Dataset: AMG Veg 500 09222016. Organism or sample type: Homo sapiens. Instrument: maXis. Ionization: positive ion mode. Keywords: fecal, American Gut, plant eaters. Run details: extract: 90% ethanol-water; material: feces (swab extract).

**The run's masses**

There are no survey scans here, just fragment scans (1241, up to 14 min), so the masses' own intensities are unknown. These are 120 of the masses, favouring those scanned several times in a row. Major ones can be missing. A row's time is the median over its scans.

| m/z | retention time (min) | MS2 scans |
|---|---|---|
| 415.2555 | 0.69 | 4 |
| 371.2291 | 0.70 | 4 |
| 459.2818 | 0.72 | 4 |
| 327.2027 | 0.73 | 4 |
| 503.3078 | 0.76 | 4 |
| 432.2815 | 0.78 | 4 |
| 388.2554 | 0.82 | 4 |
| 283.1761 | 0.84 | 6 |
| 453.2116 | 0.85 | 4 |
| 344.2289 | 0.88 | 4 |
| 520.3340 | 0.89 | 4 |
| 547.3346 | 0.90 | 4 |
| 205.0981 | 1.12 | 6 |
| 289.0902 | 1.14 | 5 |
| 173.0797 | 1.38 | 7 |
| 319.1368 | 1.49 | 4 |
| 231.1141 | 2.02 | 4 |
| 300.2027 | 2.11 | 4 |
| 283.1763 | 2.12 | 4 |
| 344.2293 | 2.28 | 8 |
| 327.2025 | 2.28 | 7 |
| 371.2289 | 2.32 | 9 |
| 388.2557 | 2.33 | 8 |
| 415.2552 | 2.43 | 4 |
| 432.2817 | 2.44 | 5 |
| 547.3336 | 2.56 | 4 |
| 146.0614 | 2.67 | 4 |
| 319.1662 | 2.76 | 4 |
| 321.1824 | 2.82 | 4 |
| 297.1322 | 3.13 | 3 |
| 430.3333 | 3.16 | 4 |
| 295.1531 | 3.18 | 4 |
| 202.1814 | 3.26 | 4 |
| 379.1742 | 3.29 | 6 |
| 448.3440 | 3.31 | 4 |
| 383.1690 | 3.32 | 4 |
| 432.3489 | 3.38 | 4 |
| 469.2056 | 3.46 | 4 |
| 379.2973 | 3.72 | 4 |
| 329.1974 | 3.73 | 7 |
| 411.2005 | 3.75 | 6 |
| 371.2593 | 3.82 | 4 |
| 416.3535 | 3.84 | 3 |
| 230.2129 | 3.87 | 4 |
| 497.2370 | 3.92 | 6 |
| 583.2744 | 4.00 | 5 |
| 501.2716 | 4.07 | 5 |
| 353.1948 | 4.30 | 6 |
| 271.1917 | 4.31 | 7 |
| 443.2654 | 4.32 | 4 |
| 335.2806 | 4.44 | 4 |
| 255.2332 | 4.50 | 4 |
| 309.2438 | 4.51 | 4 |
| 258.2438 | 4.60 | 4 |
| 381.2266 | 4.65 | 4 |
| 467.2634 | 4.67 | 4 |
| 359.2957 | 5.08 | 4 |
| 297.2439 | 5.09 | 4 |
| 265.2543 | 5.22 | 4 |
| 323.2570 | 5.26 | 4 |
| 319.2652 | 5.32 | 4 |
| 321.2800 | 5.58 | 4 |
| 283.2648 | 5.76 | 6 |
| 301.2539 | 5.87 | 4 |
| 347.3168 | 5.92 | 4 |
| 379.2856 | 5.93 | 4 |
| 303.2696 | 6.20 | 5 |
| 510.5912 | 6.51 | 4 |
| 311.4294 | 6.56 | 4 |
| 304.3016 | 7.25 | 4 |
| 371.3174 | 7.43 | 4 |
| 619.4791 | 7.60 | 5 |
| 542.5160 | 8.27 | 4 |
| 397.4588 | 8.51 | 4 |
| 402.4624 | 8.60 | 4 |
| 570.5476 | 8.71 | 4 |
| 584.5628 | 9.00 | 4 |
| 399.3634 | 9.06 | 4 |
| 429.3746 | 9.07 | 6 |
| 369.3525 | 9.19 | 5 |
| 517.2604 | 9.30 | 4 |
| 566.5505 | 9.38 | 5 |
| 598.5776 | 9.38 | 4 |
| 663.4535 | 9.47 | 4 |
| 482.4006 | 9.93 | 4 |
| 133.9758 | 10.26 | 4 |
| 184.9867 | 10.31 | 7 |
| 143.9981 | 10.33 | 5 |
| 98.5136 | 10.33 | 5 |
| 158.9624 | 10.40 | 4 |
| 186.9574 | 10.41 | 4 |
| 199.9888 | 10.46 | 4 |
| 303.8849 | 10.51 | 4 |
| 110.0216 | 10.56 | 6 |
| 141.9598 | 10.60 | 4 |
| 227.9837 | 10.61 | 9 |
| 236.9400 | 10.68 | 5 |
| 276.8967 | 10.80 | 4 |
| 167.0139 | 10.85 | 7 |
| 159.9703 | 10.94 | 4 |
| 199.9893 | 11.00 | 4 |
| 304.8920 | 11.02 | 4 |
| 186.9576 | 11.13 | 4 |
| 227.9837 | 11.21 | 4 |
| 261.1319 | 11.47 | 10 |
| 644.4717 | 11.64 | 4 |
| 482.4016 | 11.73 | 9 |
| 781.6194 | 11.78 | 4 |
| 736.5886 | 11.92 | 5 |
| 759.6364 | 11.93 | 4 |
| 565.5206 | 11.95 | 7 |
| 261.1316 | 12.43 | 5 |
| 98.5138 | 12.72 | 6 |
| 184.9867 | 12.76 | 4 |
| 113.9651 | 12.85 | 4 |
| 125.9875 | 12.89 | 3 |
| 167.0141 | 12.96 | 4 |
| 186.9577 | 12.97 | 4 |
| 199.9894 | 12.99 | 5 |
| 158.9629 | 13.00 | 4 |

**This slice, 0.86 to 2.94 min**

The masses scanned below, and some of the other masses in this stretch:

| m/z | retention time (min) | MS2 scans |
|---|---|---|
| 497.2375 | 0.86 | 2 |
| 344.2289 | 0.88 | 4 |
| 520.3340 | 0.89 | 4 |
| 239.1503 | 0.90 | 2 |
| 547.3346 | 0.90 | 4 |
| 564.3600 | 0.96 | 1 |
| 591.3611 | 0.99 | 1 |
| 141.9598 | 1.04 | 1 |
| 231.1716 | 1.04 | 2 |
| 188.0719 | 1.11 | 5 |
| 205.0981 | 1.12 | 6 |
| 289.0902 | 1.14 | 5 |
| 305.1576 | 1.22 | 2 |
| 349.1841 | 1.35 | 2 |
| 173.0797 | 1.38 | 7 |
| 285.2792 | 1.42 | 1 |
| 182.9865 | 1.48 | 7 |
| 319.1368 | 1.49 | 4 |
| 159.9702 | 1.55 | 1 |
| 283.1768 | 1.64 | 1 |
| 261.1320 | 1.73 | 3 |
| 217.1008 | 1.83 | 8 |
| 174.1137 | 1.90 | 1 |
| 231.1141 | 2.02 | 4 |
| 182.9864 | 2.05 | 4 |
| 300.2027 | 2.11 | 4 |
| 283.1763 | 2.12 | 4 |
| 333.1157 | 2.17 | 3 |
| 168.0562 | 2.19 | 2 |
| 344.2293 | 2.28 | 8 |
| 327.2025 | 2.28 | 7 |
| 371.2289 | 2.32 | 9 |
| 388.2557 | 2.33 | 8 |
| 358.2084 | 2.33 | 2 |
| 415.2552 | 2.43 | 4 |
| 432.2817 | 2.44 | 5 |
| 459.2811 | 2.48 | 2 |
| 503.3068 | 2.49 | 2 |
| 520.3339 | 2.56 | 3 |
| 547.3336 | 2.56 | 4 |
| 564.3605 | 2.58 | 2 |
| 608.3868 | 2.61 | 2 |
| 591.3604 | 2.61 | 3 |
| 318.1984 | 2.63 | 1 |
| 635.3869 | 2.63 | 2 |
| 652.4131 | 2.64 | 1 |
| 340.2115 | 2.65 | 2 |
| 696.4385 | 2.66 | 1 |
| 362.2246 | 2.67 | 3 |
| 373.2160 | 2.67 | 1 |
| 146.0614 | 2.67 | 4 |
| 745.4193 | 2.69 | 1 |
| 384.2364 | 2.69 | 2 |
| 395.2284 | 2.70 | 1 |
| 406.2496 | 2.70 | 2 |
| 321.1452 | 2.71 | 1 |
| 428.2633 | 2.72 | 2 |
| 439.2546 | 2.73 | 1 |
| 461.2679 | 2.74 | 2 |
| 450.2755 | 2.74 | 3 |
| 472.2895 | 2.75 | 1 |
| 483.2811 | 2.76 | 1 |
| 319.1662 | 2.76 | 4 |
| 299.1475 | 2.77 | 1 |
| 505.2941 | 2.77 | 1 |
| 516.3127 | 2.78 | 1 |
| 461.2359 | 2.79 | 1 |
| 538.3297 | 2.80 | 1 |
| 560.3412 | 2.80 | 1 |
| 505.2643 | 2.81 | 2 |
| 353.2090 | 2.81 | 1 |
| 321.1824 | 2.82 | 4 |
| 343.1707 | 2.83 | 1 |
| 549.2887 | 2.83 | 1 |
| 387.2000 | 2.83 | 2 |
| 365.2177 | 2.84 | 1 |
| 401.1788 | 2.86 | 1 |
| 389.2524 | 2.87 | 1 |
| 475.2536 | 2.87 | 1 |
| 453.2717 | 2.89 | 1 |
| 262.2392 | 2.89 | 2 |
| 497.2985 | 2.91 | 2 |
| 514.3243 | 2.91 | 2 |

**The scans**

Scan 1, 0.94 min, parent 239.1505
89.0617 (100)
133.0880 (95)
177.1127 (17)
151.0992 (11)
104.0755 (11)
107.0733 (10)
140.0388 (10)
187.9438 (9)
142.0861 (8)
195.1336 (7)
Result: Ion formula C10H23O6+; adduct and structure open. A better scan would help confirm this. Some main peaks are unassigned, so the spectrum may be mixed.

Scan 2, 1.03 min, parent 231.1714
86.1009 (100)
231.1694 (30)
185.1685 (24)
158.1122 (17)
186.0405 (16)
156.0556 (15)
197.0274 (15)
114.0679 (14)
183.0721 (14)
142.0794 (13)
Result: Tentative composition C11H23N2O3+.

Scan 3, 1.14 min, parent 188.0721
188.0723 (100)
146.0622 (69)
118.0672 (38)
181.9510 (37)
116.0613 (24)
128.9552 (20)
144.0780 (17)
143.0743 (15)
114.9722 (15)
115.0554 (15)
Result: Ion formula C11H10NO2+; adduct and structure open. A better scan would help confirm this. Some main peaks are unassigned, so the spectrum may be mixed.

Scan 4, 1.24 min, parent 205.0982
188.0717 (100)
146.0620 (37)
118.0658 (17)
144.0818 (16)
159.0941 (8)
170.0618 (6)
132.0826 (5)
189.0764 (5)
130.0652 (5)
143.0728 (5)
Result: [M+H]+, C11H12N2O2, NC(Cc1c[nH]c2ccccc12)C(=O)O, Tryptophan [level 2] Ambiguous: O=C(O)CNCc1c[nH]c2ccccc12 fits too.
Peaks: 188.0717 C11H10NO2+ (loss of NH3); 170.0618 C11H8NO+ (loss of H2O + NH3); 144.0818 C10H10N+ (loss of CH3NO2); 132.0826 C9H10N+ (loss of C2H3NO2); 130.0652 C9H8N+ (loss of C2H5NO2); 118.0658 C8H8N+ (loss of C3H5NO2)

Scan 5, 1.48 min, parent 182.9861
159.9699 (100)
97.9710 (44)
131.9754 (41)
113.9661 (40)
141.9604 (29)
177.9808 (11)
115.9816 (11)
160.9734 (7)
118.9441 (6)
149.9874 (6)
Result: Likely inorganic or metal-containing ion.

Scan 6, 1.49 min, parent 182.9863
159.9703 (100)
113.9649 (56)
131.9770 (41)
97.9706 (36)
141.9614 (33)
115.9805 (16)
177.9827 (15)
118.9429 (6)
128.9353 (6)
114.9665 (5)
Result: Likely inorganic or metal-containing ion.

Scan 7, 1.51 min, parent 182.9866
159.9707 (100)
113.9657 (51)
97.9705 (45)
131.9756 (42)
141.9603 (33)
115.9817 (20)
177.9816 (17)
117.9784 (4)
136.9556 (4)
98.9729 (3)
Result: Likely inorganic or metal-containing ion.

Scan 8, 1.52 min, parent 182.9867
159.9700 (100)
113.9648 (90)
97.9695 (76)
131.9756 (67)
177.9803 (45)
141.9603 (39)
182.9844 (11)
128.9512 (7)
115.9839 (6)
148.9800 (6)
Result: Likely inorganic or metal-containing ion.

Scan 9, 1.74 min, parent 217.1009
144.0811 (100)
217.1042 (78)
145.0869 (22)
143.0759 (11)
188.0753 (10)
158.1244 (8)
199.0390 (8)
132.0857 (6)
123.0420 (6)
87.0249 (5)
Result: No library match. No formula scored well.

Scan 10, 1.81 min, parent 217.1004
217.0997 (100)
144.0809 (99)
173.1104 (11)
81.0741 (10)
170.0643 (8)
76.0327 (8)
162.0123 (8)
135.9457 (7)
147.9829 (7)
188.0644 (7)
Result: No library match. No formula scored well. Neutral losses: CO2 to 173.1104.

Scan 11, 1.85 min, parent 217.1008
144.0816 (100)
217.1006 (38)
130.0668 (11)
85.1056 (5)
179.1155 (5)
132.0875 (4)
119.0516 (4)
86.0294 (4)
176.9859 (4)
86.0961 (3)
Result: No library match. No formula scored well. Fragments with one fitting formula: 130.0668 C9H8N+.

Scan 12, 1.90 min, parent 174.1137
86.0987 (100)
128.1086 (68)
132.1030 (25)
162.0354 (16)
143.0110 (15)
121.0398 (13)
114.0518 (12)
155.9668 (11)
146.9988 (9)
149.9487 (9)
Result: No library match. No formula scored well. Neutral losses: C2H2O to 132.1030, CH2O2 to 128.1086. Fragments with one fitting formula: 132.1030 C6H14NO2+, 128.1086 C7H14NO+.

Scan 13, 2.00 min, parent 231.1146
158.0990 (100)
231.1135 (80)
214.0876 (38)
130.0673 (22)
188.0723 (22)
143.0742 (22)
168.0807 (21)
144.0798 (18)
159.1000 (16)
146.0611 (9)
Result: Ion formula C13H15N2O2+; adduct and structure open. A better scan would help confirm this.

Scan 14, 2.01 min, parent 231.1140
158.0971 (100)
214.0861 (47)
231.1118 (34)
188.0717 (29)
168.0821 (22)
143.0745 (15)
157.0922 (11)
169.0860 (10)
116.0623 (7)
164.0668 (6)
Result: Likely Tetrahydroharman-3-carboxylic acid, CC1NC(C(=O)O)Cc2c1[nH]c1ccccc21 or a close isomer (C13H14N2O2, [M+H]+). Likely class: Harmala alkaloids.
Candidates for C13H14N2O2 [M+H]+, with the chance of each: Tetrahydroharman-3-carboxylic acid, CC1NC(C(=O)O)Cc2c1[nH]c1ccccc21 (0.39); none of these (0.61)
Peaks: 231.1118 precursor; 188.0717 C11H10NO2+ (loss of C2H5N); 168.0821 C12H10N+ (loss of CH5NO2); 158.0971 C11H12N+ (loss of C2H3NO2); 143.0745 C10H9N+•

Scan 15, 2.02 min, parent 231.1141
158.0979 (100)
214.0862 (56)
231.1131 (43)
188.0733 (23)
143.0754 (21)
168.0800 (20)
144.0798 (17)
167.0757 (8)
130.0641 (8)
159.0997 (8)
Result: Ion formula C13H15N2O2+; adduct and structure open. A better scan would help confirm this.

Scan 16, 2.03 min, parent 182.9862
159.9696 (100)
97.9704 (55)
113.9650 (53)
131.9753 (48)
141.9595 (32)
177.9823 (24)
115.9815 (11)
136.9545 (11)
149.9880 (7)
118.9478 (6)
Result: Likely inorganic or metal-containing ion.

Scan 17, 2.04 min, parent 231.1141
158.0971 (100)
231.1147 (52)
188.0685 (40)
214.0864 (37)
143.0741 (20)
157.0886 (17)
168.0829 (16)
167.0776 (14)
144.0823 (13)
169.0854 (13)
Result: Ion formula C13H15N2O2+; adduct and structure open. A better scan would help confirm this.

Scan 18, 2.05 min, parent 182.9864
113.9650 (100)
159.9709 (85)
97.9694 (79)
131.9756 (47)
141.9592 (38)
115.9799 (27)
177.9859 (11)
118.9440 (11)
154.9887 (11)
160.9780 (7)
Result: Likely inorganic or metal-containing ion.

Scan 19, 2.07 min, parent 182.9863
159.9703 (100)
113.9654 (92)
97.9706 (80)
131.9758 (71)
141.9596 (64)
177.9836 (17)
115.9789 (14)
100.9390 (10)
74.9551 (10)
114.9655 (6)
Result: Likely inorganic or metal-containing ion.

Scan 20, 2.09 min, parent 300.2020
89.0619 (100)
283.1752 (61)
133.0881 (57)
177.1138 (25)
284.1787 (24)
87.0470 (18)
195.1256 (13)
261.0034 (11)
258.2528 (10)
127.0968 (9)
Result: Tentative composition C12H30NO7+. Another ion of the same compound would help confirm this. Some main peaks are unassigned, so the spectrum may be mixed.

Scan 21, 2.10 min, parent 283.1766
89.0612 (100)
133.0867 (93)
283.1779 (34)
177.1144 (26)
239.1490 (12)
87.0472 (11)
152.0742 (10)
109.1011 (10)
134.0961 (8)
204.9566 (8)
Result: [M+H]+ of C12H26O7; best candidate, uncertain: Hexaethylene glycol, OCCOCCOCCOCCOCCOCCO. Likely class: Organooxygen compounds.
Candidates for C12H26O7 [M+H]+, with the chance of each: Hexaethylene glycol, OCCOCCOCCOCCOCCOCCO (0.56); none of these (0.44)
Peaks: 283.1779 precursor; 133.0867 C6H13O3+ (loss of C6H14O4); 109.1011 C8H13+; 89.0612 C4H9O2+ (loss of C8H18O5)

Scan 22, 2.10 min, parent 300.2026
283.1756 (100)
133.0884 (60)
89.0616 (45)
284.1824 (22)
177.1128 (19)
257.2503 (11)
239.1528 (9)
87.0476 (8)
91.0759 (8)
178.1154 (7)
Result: Appears at about the same time as scan 21, and the two masses fit one molecule, C12H26O7, as [M+H]+ there and [M+NH4]+ here. The ion is then C12H30NO7+.

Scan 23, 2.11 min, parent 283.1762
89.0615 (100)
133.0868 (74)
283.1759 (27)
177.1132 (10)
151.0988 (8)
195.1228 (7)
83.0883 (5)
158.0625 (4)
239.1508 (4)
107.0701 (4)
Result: Ion formula C12H27O7+; adduct and structure open. A better scan would help confirm this.

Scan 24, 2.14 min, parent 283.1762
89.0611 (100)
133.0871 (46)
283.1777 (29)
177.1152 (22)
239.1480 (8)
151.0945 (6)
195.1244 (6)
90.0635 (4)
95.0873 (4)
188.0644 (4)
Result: [M+H]+ of C12H26O7; best candidate, uncertain: Hexaethylene glycol, OCCOCCOCCOCCOCCOCCO. A better scan would help confirm this.
Candidates for C12H26O7 [M+H]+, with the chance of each: Hexaethylene glycol, OCCOCCOCCOCCOCCOCCO (0.52); none of these (0.48)
Peaks: 283.1777 precursor; 195.1244 C8H19O5+ (loss of C4H8O2); 133.0871 C6H13O3+ (loss of C6H14O4); 89.0611 C4H9O2+ (loss of C8H18O5)

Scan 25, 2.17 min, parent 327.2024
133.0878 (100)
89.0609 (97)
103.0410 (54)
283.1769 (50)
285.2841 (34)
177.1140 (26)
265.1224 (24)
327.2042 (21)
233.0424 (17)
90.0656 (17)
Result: [M+H]+ of C14H30O8, probably heptaethylene glycol, OCCOCCOCCOCCOCCOCCOCCO.
Candidates for C14H30O8 [M+H]+, with the chance of each: heptaethylene glycol, OCCOCCOCCOCCOCCOCCOCCO (0.86); none of these (0.14)
Peaks: 327.2042 precursor; 283.1769 C12H27O7+ (loss of C2H4O); 177.1140 C8H17O4+ (*CCOCCOCCOCCO); 133.0878 C6H13O3+ (*CCOCCOCCO); 89.0609 C4H9O2+ (*CCOCCO)

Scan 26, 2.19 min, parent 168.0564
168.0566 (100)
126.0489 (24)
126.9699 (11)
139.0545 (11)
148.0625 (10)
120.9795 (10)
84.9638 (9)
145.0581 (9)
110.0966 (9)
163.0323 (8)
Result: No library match. No formula scored well.

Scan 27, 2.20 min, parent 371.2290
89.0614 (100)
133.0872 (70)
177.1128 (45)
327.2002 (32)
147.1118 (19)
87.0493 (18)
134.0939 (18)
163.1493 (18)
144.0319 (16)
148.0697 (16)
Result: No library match. No formula scored well. Fragments with one fitting formula: 163.1493 C12H19+, 133.0872 C6H13O3+. Possible markers: 133.0872 (polyethylene glycol unit).

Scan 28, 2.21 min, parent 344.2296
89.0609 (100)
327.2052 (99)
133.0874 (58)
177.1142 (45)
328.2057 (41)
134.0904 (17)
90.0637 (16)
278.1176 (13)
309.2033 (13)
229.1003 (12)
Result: Comes out with scan 25, and together they fit one molecule, C14H30O8, as [M+H]+ there and [M+NH4]+ here. [M+NH4]+ of C14H30O8, probably heptaethylene glycol, OCCOCCOCCOCCOCCOCCOCCO. Likely class: Organooxygen compounds. A better scan would help confirm this.
Candidates for C14H30O8 [M+NH4]+, with the chance of each: heptaethylene glycol, OCCOCCOCCOCCOCCOCCOCCO (0.89); none of these (0.11)
Peaks: 327.2052 C14H31O8+ (loss of NH3); 177.1142 C8H17O4+ (*CCOCCOCCOCCO); 133.0874 C6H13O3+ (*CCOCCOCCO); 89.0609 C4H9O2+ (*CCOCCO)

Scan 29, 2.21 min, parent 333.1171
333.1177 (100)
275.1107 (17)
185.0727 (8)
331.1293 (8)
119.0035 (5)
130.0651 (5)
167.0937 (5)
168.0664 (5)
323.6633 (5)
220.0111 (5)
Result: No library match. No formula scored well. Fragments with one fitting formula: 130.0651 C9H8N+. Possible markers: 130.0651 (indole methylene).

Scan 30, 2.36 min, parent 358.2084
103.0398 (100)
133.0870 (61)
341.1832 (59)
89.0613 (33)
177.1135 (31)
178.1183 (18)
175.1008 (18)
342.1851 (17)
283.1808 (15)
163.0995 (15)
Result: Probably not a sample metabolite as such: magnesium adduct ion, MgC16H33N3O2Cl+.

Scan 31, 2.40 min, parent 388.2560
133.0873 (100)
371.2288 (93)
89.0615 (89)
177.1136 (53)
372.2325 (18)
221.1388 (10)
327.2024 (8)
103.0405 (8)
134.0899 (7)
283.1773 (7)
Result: [M+NH4]+ of C16H34O9: Octaethylene glycol, OCCOCCOCCOCCOCCOCCOCCOCCO. Likely class: Organooxygen compounds.
Candidates for C16H34O9 [M+NH4]+, with the chance of each: Octaethylene glycol, OCCOCCOCCOCCOCCOCCOCCOCCO (0.91); none of these (0.09)
Peaks: 371.2288 C16H35O9+ (loss of NH3); 327.2024 C14H31O8+ (*OCCOCCOCCOCCOCCOCCOCCO); 283.1773 C12H27O7+ (*OCCOCCOCCOCCOCCOCCO); 177.1136 C8H17O4+ (*CCOCCOCCOCCO); 133.0873 C6H13O3+ (*CCOCCOCCO); 103.0405 C4H7O3+

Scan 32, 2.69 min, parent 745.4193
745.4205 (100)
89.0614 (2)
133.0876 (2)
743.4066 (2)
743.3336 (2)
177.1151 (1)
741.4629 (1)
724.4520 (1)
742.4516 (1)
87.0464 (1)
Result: Tentative composition C32H66NaO17+.

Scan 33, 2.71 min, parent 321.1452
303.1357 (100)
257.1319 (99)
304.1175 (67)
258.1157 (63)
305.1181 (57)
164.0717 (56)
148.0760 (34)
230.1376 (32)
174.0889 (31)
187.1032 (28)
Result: Tentative composition C16H21N2O5+.

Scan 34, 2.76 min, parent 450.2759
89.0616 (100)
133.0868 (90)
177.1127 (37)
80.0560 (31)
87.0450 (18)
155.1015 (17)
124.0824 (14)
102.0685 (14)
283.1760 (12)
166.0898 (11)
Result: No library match. No formula scored well. Fragments with one fitting formula: 87.0450 C4H7O2+.

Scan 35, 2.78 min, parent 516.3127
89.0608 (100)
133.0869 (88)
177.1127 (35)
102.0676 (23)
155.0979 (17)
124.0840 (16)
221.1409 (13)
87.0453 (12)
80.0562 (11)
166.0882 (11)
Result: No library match. No formula scored well. Fragments with one fitting formula: 166.0882 C9H12NO2+, 133.0869 C6H13O3+, 89.0608 C4H9O2+, 87.0453 C4H7O2+. Possible markers: 133.0869 (polyethylene glycol unit), 89.0608 (polyethylene glycol unit).

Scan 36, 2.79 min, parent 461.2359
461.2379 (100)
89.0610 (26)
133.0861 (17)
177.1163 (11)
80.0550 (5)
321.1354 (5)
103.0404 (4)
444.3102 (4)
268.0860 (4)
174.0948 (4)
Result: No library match. No formula scored well. Fragments with one fitting formula: 103.0404 C4H7O3+, 89.0610 C4H9O2+. Possible markers: 89.0610 (polyethylene glycol unit).

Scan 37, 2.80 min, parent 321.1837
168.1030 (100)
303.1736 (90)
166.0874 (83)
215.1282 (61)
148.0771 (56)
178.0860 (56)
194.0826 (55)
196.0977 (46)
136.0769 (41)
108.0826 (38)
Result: Ion C17H25N2O4+, likely [M+H]+ of C17H24N2O4; structure open.
Peaks: 303.1736 C17H23N2O3+ (loss of H2O); 215.1282 C11H19O4+ (loss of C6H6N2); 196.0977 C10H14NO3+ (loss of C7H11NO); 194.0826 C10H12NO3+ (loss of C7H13NO); 168.1030 C9H14NO2+ (loss of C8H11NO2); 166.0874 C9H12NO2+ (loss of C8H13NO2); 148.0771 C9H10NO+ (loss of C8H15NO3); 136.0769 C8H10NO+ (loss of C9H15NO3)

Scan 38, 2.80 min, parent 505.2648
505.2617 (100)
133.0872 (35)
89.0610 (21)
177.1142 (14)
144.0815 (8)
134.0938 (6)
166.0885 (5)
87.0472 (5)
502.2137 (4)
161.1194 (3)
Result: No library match. No formula scored well. Fragments with one fitting formula: 144.0815 C10H10N+, 133.0872 C6H13O3+, 89.0610 C4H9O2+. Possible markers: 133.0872 (polyethylene glycol unit), 89.0610 (polyethylene glycol unit).

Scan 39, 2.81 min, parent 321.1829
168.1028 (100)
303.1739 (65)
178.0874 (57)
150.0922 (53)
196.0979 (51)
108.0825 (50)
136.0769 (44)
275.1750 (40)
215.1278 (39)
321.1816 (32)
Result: Ion C17H25N2O4+, likely [M+H]+ of C17H24N2O4; structure open.
Peaks: 321.1816 precursor; 303.1739 C17H23N2O3+ (loss of H2O); 196.0979 C10H14NO3+ (loss of C7H11NO); 178.0874 C10H12NO2+ (loss of C7H13NO2); 168.1028 C9H14NO2+ (loss of C8H11NO2); 150.0922 C9H12NO+ (loss of C8H13NO3); 136.0769 C8H10NO+ (loss of C9H15NO3)

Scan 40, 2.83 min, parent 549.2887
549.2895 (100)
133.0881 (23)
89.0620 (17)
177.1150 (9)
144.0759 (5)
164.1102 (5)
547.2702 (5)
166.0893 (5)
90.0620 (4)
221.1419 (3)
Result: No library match. No formula scored well.

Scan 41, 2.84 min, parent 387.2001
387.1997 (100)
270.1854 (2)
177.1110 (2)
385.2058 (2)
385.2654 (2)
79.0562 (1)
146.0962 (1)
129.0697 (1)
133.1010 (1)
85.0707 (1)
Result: Ion formula C17H32NaO8+; adduct and structure open. Another ion of the same compound would help confirm this.

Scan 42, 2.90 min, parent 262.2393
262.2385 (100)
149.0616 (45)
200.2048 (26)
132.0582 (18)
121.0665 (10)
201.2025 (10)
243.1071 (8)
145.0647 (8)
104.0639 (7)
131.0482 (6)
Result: Ion formula C14H32NO3+; adduct and structure open. A better scan would help confirm this.

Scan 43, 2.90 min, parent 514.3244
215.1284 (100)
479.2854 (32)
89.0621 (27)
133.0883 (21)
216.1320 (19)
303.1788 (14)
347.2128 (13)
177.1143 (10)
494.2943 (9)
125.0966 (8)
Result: Ion formula C23H48NO11+; adduct and structure open. A better scan would help confirm this.

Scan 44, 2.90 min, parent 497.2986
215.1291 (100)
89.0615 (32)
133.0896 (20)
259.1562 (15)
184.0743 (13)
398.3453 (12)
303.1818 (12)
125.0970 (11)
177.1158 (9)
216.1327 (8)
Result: Ion C23H45O11+, likely [M+H]+ of C23H44O11; structure open. A better scan would help confirm this.
Candidates for C23H44O11 [M+H]+, with the chance of each: O=C(CCCCCCCC(=O)OCCOCCOCCOCCO)OCCOCCOCCO (in silico) (0.06); O=C(O)CCCCCCCC(=O)OCCOCCOCCOCCOCCOCCOCCO (in silico) (0.04); none of these (0.90)
Peaks: 303.1818 C15H27O6+ (loss of C8H18O5); 259.1562 C13H23O5+; 215.1291 C11H19O4+; 125.0970 C8H13O+

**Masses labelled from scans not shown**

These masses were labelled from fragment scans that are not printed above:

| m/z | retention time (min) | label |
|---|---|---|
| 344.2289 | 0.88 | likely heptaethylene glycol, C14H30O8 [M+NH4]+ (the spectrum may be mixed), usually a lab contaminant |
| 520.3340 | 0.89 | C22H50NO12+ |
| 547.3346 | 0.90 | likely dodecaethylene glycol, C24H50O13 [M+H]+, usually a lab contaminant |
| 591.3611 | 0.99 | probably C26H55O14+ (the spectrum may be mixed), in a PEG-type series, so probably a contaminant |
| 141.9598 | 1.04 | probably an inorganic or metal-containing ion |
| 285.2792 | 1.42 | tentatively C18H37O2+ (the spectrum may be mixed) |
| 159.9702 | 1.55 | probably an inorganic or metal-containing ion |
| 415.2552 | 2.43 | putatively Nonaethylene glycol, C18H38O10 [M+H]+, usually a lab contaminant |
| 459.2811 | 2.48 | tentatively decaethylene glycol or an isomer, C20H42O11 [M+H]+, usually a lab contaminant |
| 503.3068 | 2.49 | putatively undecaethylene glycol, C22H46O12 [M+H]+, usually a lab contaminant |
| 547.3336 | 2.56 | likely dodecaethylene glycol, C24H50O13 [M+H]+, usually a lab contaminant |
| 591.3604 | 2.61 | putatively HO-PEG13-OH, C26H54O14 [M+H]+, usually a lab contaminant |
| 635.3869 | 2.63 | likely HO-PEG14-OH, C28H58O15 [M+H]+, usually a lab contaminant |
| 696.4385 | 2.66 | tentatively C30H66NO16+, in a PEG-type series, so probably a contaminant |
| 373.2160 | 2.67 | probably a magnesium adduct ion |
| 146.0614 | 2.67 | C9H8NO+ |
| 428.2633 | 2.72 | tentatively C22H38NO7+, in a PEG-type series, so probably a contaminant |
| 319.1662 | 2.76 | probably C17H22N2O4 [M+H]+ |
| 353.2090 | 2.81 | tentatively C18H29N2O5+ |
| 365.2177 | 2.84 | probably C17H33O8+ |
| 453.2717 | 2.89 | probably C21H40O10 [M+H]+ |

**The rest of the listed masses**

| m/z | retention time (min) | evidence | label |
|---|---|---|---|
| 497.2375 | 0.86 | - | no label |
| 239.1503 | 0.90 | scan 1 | probably C10H23O6+ (the spectrum may be mixed), in a PEG-type series, so probably a contaminant |
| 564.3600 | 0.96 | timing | probably [M+NH4]+ of the molecule that gives 547.3346 (likely dodecaethylene glycol), usually a lab contaminant |
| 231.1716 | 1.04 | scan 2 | tentatively C11H23N2O3+ |
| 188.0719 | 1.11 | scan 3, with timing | probably [M+H-NH3]+ of the molecule that gives 205.0981 (putatively Tryptophan or an isomer) |
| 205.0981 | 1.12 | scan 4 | putatively Tryptophan or an isomer, C11H12N2O2 [M+H]+ |
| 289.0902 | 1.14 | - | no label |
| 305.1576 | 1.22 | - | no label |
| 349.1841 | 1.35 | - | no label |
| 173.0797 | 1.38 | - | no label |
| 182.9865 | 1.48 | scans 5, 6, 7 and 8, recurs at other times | probably an inorganic or metal-containing ion (perhaps background, or a peak's tail) |
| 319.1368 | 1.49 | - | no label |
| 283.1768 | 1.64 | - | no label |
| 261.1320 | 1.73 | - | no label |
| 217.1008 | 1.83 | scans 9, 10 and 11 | no label |
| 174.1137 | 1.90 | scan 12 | no label |
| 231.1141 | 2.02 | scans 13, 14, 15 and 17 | likely Tetrahydroharman-3-carboxylic acid or an isomer, C13H14N2O2 [M+H]+ |
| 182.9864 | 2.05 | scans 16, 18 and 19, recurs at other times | probably an inorganic or metal-containing ion (perhaps background, or a peak's tail) |
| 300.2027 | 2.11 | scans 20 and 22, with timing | probably [M+NH4]+ of the molecule that gives 283.1763 (tentatively Hexaethylene glycol), usually a lab contaminant |
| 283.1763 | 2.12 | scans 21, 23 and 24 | tentatively Hexaethylene glycol, C12H26O7 [M+H]+, usually a lab contaminant |
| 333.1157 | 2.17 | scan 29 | no label |
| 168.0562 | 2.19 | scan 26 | no label |
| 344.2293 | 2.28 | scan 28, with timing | probably [M+NH4]+ of the molecule that gives 327.2025 (likely heptaethylene glycol), usually a lab contaminant |
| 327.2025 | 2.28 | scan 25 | likely heptaethylene glycol, C14H30O8 [M+H]+, usually a lab contaminant |
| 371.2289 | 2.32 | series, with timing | probably [M+H]+ of the molecule that gives 388.2557 (Octaethylene glycol), usually a lab contaminant |
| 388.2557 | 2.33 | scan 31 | Octaethylene glycol, C16H34O9 [M+NH4]+, usually a lab contaminant |
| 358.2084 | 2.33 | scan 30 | probably a magnesium adduct ion |
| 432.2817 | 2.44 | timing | probably [M+NH4]+ of the molecule that gives 415.2552 (putatively Nonaethylene glycol), usually a lab contaminant |
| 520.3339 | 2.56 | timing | probably [M+NH4]+ of the molecule that gives 503.3068 (putatively undecaethylene glycol), usually a lab contaminant |
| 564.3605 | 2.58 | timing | probably [M+NH4]+ of the molecule that gives 547.3336 (likely dodecaethylene glycol), usually a lab contaminant |
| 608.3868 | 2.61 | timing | probably [M+NH4]+ of the molecule that gives 591.3604 (putatively HO-PEG13-OH), usually a lab contaminant |
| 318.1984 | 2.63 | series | likely a PEG-type polymer or detergent, one of a series with steps of C2H4O |
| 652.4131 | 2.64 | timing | probably [M+NH4]+ of the molecule that gives 635.3869 (likely HO-PEG14-OH), usually a lab contaminant |
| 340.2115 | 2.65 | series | likely a PEG-type polymer or detergent, one of a series with steps of C2H4O |
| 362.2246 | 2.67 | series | likely a PEG-type polymer or detergent, one of a series with steps of C2H4O |
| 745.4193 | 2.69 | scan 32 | tentatively C32H66NaO17+ |
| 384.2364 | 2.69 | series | likely a PEG-type polymer or detergent, one of a series with steps of C2H4O |
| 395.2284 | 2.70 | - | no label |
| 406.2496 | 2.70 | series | likely a PEG-type polymer or detergent, one of a series with steps of C2H4O |
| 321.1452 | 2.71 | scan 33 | tentatively C16H21N2O5+ |
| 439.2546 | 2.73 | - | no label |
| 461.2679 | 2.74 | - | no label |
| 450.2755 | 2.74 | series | likely a PEG-type polymer or detergent, one of a series with steps of C2H4O |
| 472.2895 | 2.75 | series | likely a PEG-type polymer or detergent, one of a series with steps of C2H4O |
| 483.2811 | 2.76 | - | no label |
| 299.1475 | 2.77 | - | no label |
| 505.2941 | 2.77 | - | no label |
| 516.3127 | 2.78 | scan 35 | no label |
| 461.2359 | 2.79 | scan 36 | no label |
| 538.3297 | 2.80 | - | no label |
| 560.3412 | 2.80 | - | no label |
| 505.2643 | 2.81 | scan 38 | no label |
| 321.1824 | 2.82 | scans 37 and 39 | probably C17H24N2O4 [M+H]+ |
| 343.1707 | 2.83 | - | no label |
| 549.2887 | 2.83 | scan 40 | no label |
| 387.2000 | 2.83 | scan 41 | probably C17H32NaO8+ |
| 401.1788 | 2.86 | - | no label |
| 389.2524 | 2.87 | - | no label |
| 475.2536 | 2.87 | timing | probably [M+Na]+ of the molecule that gives 453.2717 (C21H40O10) |
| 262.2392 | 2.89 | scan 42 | probably C14H32NO3+ |
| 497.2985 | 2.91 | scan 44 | probably C23H44O11 [M+H]+ |
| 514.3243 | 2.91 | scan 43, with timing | probably [M+NH4]+ of the molecule that gives 497.2985 (C23H44O11) |

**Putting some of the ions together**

- At 0.90 min, 2 masses probably come from one molecule, likely dodecaethylene glycol (C24H50O13), usually a lab contaminant: 547.3346 [M+H]+ and 564.3600 [M+NH4]+.
- At 1.12 min, 2 masses probably come from one molecule, putatively Tryptophan or an isomer (C11H12N2O2): 205.0981 [M+H]+ and 188.0719 [M+H-NH3]+.
- At 2.12 min, 2 masses probably come from one molecule, tentatively Hexaethylene glycol (C12H26O7), usually a lab contaminant: 283.1763 [M+H]+ and 300.2027 [M+NH4]+.
- At 2.28 min, 2 masses probably come from one molecule, likely heptaethylene glycol (C14H30O8), usually a lab contaminant: 327.2025 [M+H]+ and 344.2293 [M+NH4]+.
- At 2.33 min, 2 masses probably come from one molecule, Octaethylene glycol (C16H34O9), usually a lab contaminant: 388.2557 [M+NH4]+ and 371.2289 [M+H]+.
- At 2.43 min, 2 masses probably come from one molecule, putatively Nonaethylene glycol (C18H38O10), usually a lab contaminant: 415.2552 [M+H]+ and 432.2817 [M+NH4]+.
- At 2.49 min, 2 masses probably come from one molecule, putatively undecaethylene glycol (C22H46O12), usually a lab contaminant: 503.3068 [M+H]+ and 520.3339 [M+NH4]+.
- At 2.56 min, 2 masses probably come from one molecule, likely dodecaethylene glycol (C24H50O13), usually a lab contaminant: 547.3336 [M+H]+ and 564.3605 [M+NH4]+.
- At 2.61 min, 2 masses probably come from one molecule, putatively HO-PEG13-OH (C26H54O14), usually a lab contaminant: 591.3604 [M+H]+ and 608.3868 [M+NH4]+.
- At 2.63 min, 2 masses probably come from one molecule, likely HO-PEG14-OH (C28H58O15), usually a lab contaminant: 635.3869 [M+H]+ and 652.4131 [M+NH4]+.
- At 2.89 min, 2 masses probably come from one molecule, C21H40O10: 453.2717 [M+H]+ and 475.2536 [M+Na]+.
- At 2.91 min, 2 masses probably come from one molecule, C23H44O11: 497.2985 [M+H]+ and 514.3243 [M+NH4]+.